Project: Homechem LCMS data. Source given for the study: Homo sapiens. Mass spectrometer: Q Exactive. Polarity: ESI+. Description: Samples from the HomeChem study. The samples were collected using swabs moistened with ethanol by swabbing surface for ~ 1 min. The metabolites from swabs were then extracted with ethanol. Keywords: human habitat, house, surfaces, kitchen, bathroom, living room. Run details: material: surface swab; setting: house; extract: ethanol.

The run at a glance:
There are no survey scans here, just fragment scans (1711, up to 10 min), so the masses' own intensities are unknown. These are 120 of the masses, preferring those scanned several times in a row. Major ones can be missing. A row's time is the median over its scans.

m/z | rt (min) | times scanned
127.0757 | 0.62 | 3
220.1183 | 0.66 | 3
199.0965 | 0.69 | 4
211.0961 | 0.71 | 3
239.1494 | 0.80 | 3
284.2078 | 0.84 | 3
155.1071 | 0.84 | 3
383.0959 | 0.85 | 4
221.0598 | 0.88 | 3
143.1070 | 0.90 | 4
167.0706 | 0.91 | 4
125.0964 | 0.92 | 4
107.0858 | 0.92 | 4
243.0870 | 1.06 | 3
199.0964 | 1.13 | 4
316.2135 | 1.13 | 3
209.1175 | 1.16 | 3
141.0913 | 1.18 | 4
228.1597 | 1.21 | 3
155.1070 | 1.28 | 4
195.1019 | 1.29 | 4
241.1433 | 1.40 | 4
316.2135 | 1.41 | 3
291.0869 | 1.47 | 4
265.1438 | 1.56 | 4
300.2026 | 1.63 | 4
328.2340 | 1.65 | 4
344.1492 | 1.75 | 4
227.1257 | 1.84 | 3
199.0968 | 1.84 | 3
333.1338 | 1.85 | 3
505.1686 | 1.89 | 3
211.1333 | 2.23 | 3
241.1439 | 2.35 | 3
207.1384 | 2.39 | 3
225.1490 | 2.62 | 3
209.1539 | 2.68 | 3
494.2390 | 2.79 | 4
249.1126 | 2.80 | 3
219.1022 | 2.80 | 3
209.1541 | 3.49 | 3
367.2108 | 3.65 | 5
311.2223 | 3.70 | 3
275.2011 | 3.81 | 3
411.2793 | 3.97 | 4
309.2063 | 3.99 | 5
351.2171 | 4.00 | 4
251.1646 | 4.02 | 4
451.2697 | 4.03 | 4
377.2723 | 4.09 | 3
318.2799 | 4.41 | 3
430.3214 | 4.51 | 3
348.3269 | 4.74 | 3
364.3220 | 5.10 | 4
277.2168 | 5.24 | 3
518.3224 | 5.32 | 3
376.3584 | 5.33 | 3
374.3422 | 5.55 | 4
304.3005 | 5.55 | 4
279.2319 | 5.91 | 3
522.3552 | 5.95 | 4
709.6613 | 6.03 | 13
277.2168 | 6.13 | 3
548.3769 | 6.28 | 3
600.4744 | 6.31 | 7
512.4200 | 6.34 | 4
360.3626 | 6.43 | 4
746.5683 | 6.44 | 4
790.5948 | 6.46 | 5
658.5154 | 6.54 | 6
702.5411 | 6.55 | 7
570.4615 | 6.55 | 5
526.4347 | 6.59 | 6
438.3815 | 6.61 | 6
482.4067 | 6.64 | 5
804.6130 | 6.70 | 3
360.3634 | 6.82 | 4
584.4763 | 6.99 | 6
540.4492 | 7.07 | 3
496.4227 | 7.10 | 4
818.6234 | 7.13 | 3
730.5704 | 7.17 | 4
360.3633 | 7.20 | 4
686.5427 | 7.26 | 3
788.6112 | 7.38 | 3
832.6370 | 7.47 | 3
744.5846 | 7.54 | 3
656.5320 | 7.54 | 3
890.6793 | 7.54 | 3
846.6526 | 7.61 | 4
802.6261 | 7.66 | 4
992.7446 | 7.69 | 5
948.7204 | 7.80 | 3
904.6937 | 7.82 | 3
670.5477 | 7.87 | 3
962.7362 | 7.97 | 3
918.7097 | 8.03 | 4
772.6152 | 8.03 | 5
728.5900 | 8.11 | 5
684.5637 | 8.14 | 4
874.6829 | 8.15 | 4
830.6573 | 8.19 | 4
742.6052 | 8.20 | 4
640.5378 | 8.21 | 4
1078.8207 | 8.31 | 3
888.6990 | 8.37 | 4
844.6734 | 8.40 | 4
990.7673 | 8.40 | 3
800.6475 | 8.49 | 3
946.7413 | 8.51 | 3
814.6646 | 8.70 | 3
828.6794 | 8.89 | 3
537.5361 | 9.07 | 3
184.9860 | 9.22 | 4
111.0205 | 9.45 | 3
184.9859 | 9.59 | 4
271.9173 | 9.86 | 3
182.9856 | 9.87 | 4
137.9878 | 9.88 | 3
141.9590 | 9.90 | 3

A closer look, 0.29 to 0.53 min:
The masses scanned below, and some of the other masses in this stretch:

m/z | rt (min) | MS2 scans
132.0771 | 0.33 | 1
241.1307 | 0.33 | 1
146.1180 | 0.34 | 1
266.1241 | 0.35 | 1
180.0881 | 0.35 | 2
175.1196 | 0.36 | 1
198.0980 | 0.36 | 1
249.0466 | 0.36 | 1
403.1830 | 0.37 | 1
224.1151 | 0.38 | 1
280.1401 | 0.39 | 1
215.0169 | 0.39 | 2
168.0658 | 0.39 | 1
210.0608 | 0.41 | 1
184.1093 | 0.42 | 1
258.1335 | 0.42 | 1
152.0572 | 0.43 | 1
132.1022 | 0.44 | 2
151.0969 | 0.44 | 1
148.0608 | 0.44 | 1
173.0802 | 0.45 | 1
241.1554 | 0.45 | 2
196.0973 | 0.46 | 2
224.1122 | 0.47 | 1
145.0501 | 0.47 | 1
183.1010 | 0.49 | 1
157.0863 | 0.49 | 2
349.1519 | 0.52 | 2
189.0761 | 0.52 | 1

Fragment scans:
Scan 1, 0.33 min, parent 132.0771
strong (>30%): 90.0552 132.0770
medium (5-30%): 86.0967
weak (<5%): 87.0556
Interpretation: [M+H]+ of C4H9N3O2, probably Creatine, CN(CC(=O)O)C(=N)N. Estimated probability 0.89. Class: Carboxylic acids and derivatives.
Fragment ions: 90.0552: C3H8NO2+ loss of CH2N2 | 132.0770: precursor
Chance of each structure for C4H9N3O2 [M+H]+: 89% Creatine, CN(CC(=O)O)C(=N)N | 11% not listed

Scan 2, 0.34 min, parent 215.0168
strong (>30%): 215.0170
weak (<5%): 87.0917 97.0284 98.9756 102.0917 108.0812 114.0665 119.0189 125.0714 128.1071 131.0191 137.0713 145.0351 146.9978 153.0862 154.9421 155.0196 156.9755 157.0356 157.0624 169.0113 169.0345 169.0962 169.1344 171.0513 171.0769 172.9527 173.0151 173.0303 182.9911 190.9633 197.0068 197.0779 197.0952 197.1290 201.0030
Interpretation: Best ion formula, uncertain: C6H8NaO7+.

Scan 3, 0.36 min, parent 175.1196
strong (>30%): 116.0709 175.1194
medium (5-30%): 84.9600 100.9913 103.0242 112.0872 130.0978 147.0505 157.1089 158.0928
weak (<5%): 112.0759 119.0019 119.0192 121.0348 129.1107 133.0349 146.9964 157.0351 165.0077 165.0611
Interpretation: [M+H]+ of C6H14N4O2, probably Arginine, NC(N)=NCCCC(N)C(=O)O. Estimated probability 0.79. Class: Carboxylic acids and derivatives.
Fragment ions: 112.0872: C5H10N3+ loss of CH5NO2 | 116.0709: C5H10NO2+ (piece *CCCC(N)C(=O)O) | 130.0978: C5H12N3O+ loss of CH3NO | 157.1089: C6H13N4O+ loss of H2O | 158.0928: C6H12N3O2+ loss of NH3 | 175.1194: precursor
Chance of each structure for C6H14N4O2 [M+H]+: 79% Arginine, NC(N)=NCCCC(N)C(=O)O | 21% not listed

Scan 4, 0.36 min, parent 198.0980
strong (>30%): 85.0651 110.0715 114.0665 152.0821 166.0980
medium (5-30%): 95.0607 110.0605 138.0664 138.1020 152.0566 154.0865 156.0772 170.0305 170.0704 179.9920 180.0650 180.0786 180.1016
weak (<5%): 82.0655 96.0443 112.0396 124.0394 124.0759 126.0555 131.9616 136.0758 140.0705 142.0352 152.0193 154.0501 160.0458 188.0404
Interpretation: Best ion formula, uncertain: C6H16NO6+. This scan alone may not settle the call. Some main peaks are unassigned, so the spectrum may be mixed.

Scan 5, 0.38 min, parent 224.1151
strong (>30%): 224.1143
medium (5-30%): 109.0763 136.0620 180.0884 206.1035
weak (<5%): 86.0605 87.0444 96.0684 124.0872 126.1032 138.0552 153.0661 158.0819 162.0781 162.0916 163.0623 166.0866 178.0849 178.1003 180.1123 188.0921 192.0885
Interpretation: Ion C9H14N5O2+, likely [M+H]+ of C9H13N5O2; structure open. Estimated probability 0.81.
Fragment ions: 86.0605: C4H8NO+ | 87.0444: C4H7O2+ | 109.0763: C6H9N2+ | 124.0872: C6H10N3+ | 136.0620: C5H6N5+ loss of C4H8O2 | 138.0552: C7H8NO2+ loss of C2H6N4 | 153.0661: C7H9N2O2+ loss of C2H5N3 | 162.0781: C7H8N5+ loss of C2H6O2 | 180.0884: C7H10N5O+ loss of C2H4O | 192.0885: C8H10N5O+ loss of CH4O | 206.1035: C9H12N5O+ loss of H2O | 224.1143: precursor

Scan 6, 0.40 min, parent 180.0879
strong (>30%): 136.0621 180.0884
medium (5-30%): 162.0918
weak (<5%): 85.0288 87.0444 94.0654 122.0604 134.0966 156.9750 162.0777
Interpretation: Best ion formula, uncertain: C7H10N5O+. Estimated probability 0.61.
Fragment ions: 136.0621: C5H6N5+ loss of C2H4O | 162.0777: C7H8N5+ loss of H2O | 180.0884: precursor
Chance of each structure for C7H9N5O [M+H]+: 29% 2-(6-aminopurin-9-yl)ethanol, Nc1ncnc2c1ncn2CCO | 11% 2-(6-imino-7H-purin-1-yl)ethanol, N=c1c2[nH]cnc2ncn1CCO | 60% not listed

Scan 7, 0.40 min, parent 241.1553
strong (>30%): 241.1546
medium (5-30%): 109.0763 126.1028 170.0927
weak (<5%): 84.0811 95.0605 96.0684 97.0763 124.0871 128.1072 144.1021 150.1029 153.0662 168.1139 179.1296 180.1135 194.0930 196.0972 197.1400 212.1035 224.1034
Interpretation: Ion C12H21N2O3+, likely [M+H]+ of C12H20N2O3; structure open. This scan alone may not settle the call. Estimated probability 0.71.
Fragment ions: 84.0811: C5H10N+ | 95.0605: C5H7N2+ | 97.0763: C5H9N2+ | 109.0763: C6H9N2+ | 128.1072: C7H14NO+ | 144.1021: C7H14NO2+ loss of C5H7NO | 153.0662: C7H9N2O2+ loss of C5H12O | 196.0972: C10H14NO3+ loss of C2H7N | 241.1546: precursor

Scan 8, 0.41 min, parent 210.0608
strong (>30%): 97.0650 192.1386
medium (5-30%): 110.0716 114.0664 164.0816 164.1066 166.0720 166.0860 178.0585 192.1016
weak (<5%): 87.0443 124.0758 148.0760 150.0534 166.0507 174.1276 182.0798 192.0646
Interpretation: Neutral losses: CO2 to 166.0720. By mass alone: 114.0664 C4H8N3O+, 110.0716 C5H8N3+. Formula: undetermined. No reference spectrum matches.

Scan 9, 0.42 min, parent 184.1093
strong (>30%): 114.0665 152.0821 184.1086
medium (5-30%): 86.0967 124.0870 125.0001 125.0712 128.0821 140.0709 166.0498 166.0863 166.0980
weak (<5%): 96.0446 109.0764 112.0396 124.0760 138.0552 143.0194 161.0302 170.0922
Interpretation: Ion C8H14N3O2+, likely [M+H]+ of C8H13N3O2; structure open. Estimated probability 0.85.
Fragment ions: 86.0967: C5H12N+ loss of C3H2N2O2 | 114.0665: C4H8N3O+ loss of C4H6O | 124.0870: C6H10N3+ loss of C2H4O2 | 125.0712: C6H9N2O+ loss of C2H5NO | 128.0821: C5H10N3O+ loss of C3H4O | 138.0552: C7H8NO2+ loss of CH6N2 | 140.0709: C7H10NO2+ loss of CH4N2 | 152.0821: C7H10N3O+ loss of CH4O | 166.0980: C8H12N3O+ loss of H2O | 184.1086: precursor

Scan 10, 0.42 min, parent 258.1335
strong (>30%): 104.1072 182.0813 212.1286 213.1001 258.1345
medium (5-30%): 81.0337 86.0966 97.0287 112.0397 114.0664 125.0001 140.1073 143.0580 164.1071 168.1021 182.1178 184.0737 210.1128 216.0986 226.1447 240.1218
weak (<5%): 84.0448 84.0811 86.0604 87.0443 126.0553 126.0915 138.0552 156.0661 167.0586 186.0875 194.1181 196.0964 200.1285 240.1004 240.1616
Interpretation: Ion C12H20NO5+, likely [M+H]+ of C12H19NO5; structure open. Estimated probability 0.72.
Fragment ions: 81.0337: C5H5O+ | 84.0448: C4H6NO+ | 84.0811: C5H10N+ | 86.0604: C4H8NO+ | 86.0966: C5H12N+ | 87.0443: C4H7O2+ | 97.0287: C5H5O2+ | 104.1072: C5H14NO+ | 112.0397: C5H6NO2+ | 126.0553: C6H8NO2+ | 126.0915: C7H12NO+ | 138.0552: C7H8NO2+ | 140.1073: C8H14NO+ | 156.0661: C7H10NO3+ | 164.1071: C10H14NO+ loss of C2H6O4 | 168.1021: C9H14NO2+ loss of C3H6O3 | 182.0813: C9H12NO3+ loss of C3H8O2 | 182.1178: C10H16NO2+ loss of C2H4O3 | 194.1181: C11H16NO2+ loss of CH2O2 + H2O | 196.0964: C10H14NO3+ loss of C2H6O2 | 200.1285: C10H18NO3+ loss of C2H2O2 | 210.1128: C11H16NO3+ loss of CH4O2 | 212.1286: C11H18NO3+ loss of CH2O2 | 213.1001: C10H15NO4+• | 258.1345: precursor

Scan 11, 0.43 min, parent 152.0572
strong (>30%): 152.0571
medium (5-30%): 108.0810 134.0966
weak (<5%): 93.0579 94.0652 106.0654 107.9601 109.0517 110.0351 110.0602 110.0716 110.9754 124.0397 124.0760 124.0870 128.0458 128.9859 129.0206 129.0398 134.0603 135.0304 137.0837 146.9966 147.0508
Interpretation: Composition C5H6N5O+; not identified further.

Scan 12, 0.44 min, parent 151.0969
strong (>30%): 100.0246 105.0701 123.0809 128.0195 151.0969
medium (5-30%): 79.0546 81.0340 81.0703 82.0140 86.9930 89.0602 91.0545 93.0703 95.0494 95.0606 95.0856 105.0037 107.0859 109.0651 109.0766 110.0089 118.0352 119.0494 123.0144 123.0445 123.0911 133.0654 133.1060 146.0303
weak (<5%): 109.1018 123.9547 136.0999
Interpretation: Best ion formula, uncertain: C6H15O4+. Some main peaks are unassigned, so the spectrum may be mixed.

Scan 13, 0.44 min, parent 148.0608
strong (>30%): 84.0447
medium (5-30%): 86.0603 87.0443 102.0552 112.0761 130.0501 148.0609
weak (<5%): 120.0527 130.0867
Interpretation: [M+H]+ of C5H9NO4, probably glutamic acid, NC(CCC(=O)O)C(=O)O. Estimated probability 0.90.
Fragment ions: 84.0447: C4H6NO+ loss of CH2O2 + H2O | 86.0603: C4H8NO+ loss of CH2O3 | 87.0443: C4H7O2+ loss of CH3NO2 | 102.0552: C4H8NO2+ loss of CH2O2 | 130.0501: C5H8NO3+ loss of H2O | 148.0609: precursor
Chance of each structure for C5H9NO4 [M+H]+: 90% glutamic acid, NC(CCC(=O)O)C(=O)O | 10% not listed

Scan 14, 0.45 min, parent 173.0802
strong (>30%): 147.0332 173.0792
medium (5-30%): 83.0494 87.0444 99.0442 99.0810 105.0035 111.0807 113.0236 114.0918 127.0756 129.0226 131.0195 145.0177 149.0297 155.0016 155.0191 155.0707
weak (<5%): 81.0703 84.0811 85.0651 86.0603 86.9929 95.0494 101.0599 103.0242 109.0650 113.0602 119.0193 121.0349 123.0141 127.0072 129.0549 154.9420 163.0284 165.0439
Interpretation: Neutral losses: CH2O2 to 127.0756. By mass alone: 155.0707 C8H11O3+, 129.0549 C6H9O3+, 127.0756 C7H11O2+, 113.0602 C6H9O2+, 113.0236 C5H5O3+, 111.0807 C7H11O+, 109.0650 C7H9O+, 101.0599 C5H9O2+, 99.0810 C6H11O+, 99.0442 C5H7O2+, 95.0494 C6H7O+, 87.0444 C4H7O2+, 85.0651 C5H9O+, 83.0494 C5H7O+, 81.0703 C6H9+. Formula: undetermined. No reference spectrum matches.

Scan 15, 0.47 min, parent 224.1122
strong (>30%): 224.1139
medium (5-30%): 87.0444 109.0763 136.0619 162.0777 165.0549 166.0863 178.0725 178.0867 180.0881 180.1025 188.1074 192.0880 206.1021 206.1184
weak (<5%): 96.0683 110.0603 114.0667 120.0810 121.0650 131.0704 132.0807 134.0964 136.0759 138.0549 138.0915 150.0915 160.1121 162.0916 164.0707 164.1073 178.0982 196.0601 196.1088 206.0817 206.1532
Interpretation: Neutral losses: H2O to 206.1021. By mass alone: 164.1073 C10H14NO+, 160.1121 C11H14N+, 150.0915 C9H12NO+, 138.0915 C8H12NO+, 136.0759 C8H10NO+, 134.0964 C9H12N+, 132.0807 C9H10N+, 131.0704 C6H11O3+, 121.0650 C8H9O+, 120.0810 C8H10N+, 114.0667 C4H8N3O+, 110.0603 C6H8NO+, 87.0444 C4H7O2+. Formula: undetermined. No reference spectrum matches.

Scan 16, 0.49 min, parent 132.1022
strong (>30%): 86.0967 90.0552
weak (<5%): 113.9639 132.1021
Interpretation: Tentatively Leucine, CC(C)CC(N)C(=O)O or a related isomer (C6H13NO2, [M+H]+). Estimated probability 0.55. Class: Carboxylic acids and derivatives.
Fragment ions: 86.0967: C5H12N+ loss of CH2O2 | 90.0552: C3H8NO2+ loss of C3H6 | 132.1021: precursor

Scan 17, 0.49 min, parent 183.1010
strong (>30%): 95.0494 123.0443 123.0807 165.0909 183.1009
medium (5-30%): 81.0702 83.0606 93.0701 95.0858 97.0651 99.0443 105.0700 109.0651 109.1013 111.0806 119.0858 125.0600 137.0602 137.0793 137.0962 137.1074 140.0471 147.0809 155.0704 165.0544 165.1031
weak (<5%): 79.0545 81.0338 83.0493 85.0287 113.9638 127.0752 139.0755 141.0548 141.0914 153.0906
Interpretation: Ion C10H15O3+, likely [M+H]+ of C10H14O3; structure open. Estimated probability 0.84.
Fragment ions: 79.0545: C6H7+ | 81.0338: C5H5O+ | 81.0702: C6H9+ | 83.0493: C5H7O+ | 93.0701: C7H9+ loss of C3H6O3 | 95.0494: C6H7O+ loss of C4H8O2 | 95.0858: C7H11+ loss of C3H4O3 | 97.0651: C6H9O+ loss of C4H6O2 | 99.0443: C5H7O2+ loss of C5H8O | 105.0700: C8H9+ loss of C2H6O3 | 109.0651: C7H9O+ loss of C3H6O2 | 109.1013: C8H13+ loss of C2H2O3 | 111.0806: C7H11O+ loss of C3H4O2 | 119.0858: C9H11+ loss of CH2O2 + H2O | 123.0443: C7H7O2+ loss of C3H8O | 123.0807: C8H11O+ loss of C2H4O2 | 125.0600: C7H9O2+ loss of C3H6O | 127.0752: C7H11O2+ loss of C3H4O | 137.0602: C8H9O2+ loss of C2H6O | 137.0962: C9H13O+ loss of CH2O2 | 147.0809: C10H11O+ loss of 2 H2O | 153.0906: C9H13O2+ loss of CH2O | 155.0704: C8H11O3+ loss of C2H4 | 165.0909: C10H13O2+ loss of H2O | 183.1009: precursor

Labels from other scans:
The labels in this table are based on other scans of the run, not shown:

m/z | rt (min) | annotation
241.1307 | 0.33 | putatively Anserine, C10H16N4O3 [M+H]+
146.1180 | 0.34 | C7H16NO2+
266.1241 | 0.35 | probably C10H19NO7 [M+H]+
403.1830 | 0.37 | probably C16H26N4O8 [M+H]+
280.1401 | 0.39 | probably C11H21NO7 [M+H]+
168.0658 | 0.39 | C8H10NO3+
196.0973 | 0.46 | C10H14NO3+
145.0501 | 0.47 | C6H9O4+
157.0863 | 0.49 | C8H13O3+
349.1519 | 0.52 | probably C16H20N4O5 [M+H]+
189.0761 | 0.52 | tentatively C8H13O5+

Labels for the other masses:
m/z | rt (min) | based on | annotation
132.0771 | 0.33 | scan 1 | likely Creatine, C4H9N3O2 [M+H]+
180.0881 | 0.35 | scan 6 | tentatively C7H10N5O+
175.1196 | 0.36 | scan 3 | likely Arginine, C6H14N4O2 [M+H]+
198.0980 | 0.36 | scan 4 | tentatively C6H16NO6+ (the spectrum may be mixed)
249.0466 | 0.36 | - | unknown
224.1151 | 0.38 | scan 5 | probably C9H13N5O2 [M+H]+
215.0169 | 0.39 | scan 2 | tentatively C6H8NaO7+
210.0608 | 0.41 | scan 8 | unknown
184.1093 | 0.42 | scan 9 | probably C8H13N3O2 [M+H]+
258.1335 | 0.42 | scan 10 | probably C12H19NO5 [M+H]+
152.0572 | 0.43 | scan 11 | probably C5H6N5O+
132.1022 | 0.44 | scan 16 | tentatively Leucine or an isomer, C6H13NO2 [M+H]+
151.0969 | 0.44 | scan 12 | tentatively C6H15O4+ (the spectrum may be mixed)
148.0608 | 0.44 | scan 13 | likely glutamic acid, C5H9NO4 [M+H]+
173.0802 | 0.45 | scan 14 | unknown
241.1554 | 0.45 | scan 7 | probably C12H20N2O3 [M+H]+
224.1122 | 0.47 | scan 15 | unknown
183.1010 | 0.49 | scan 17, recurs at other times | probably C10H14O3 [M+H]+ (perhaps background, or a peak's tail)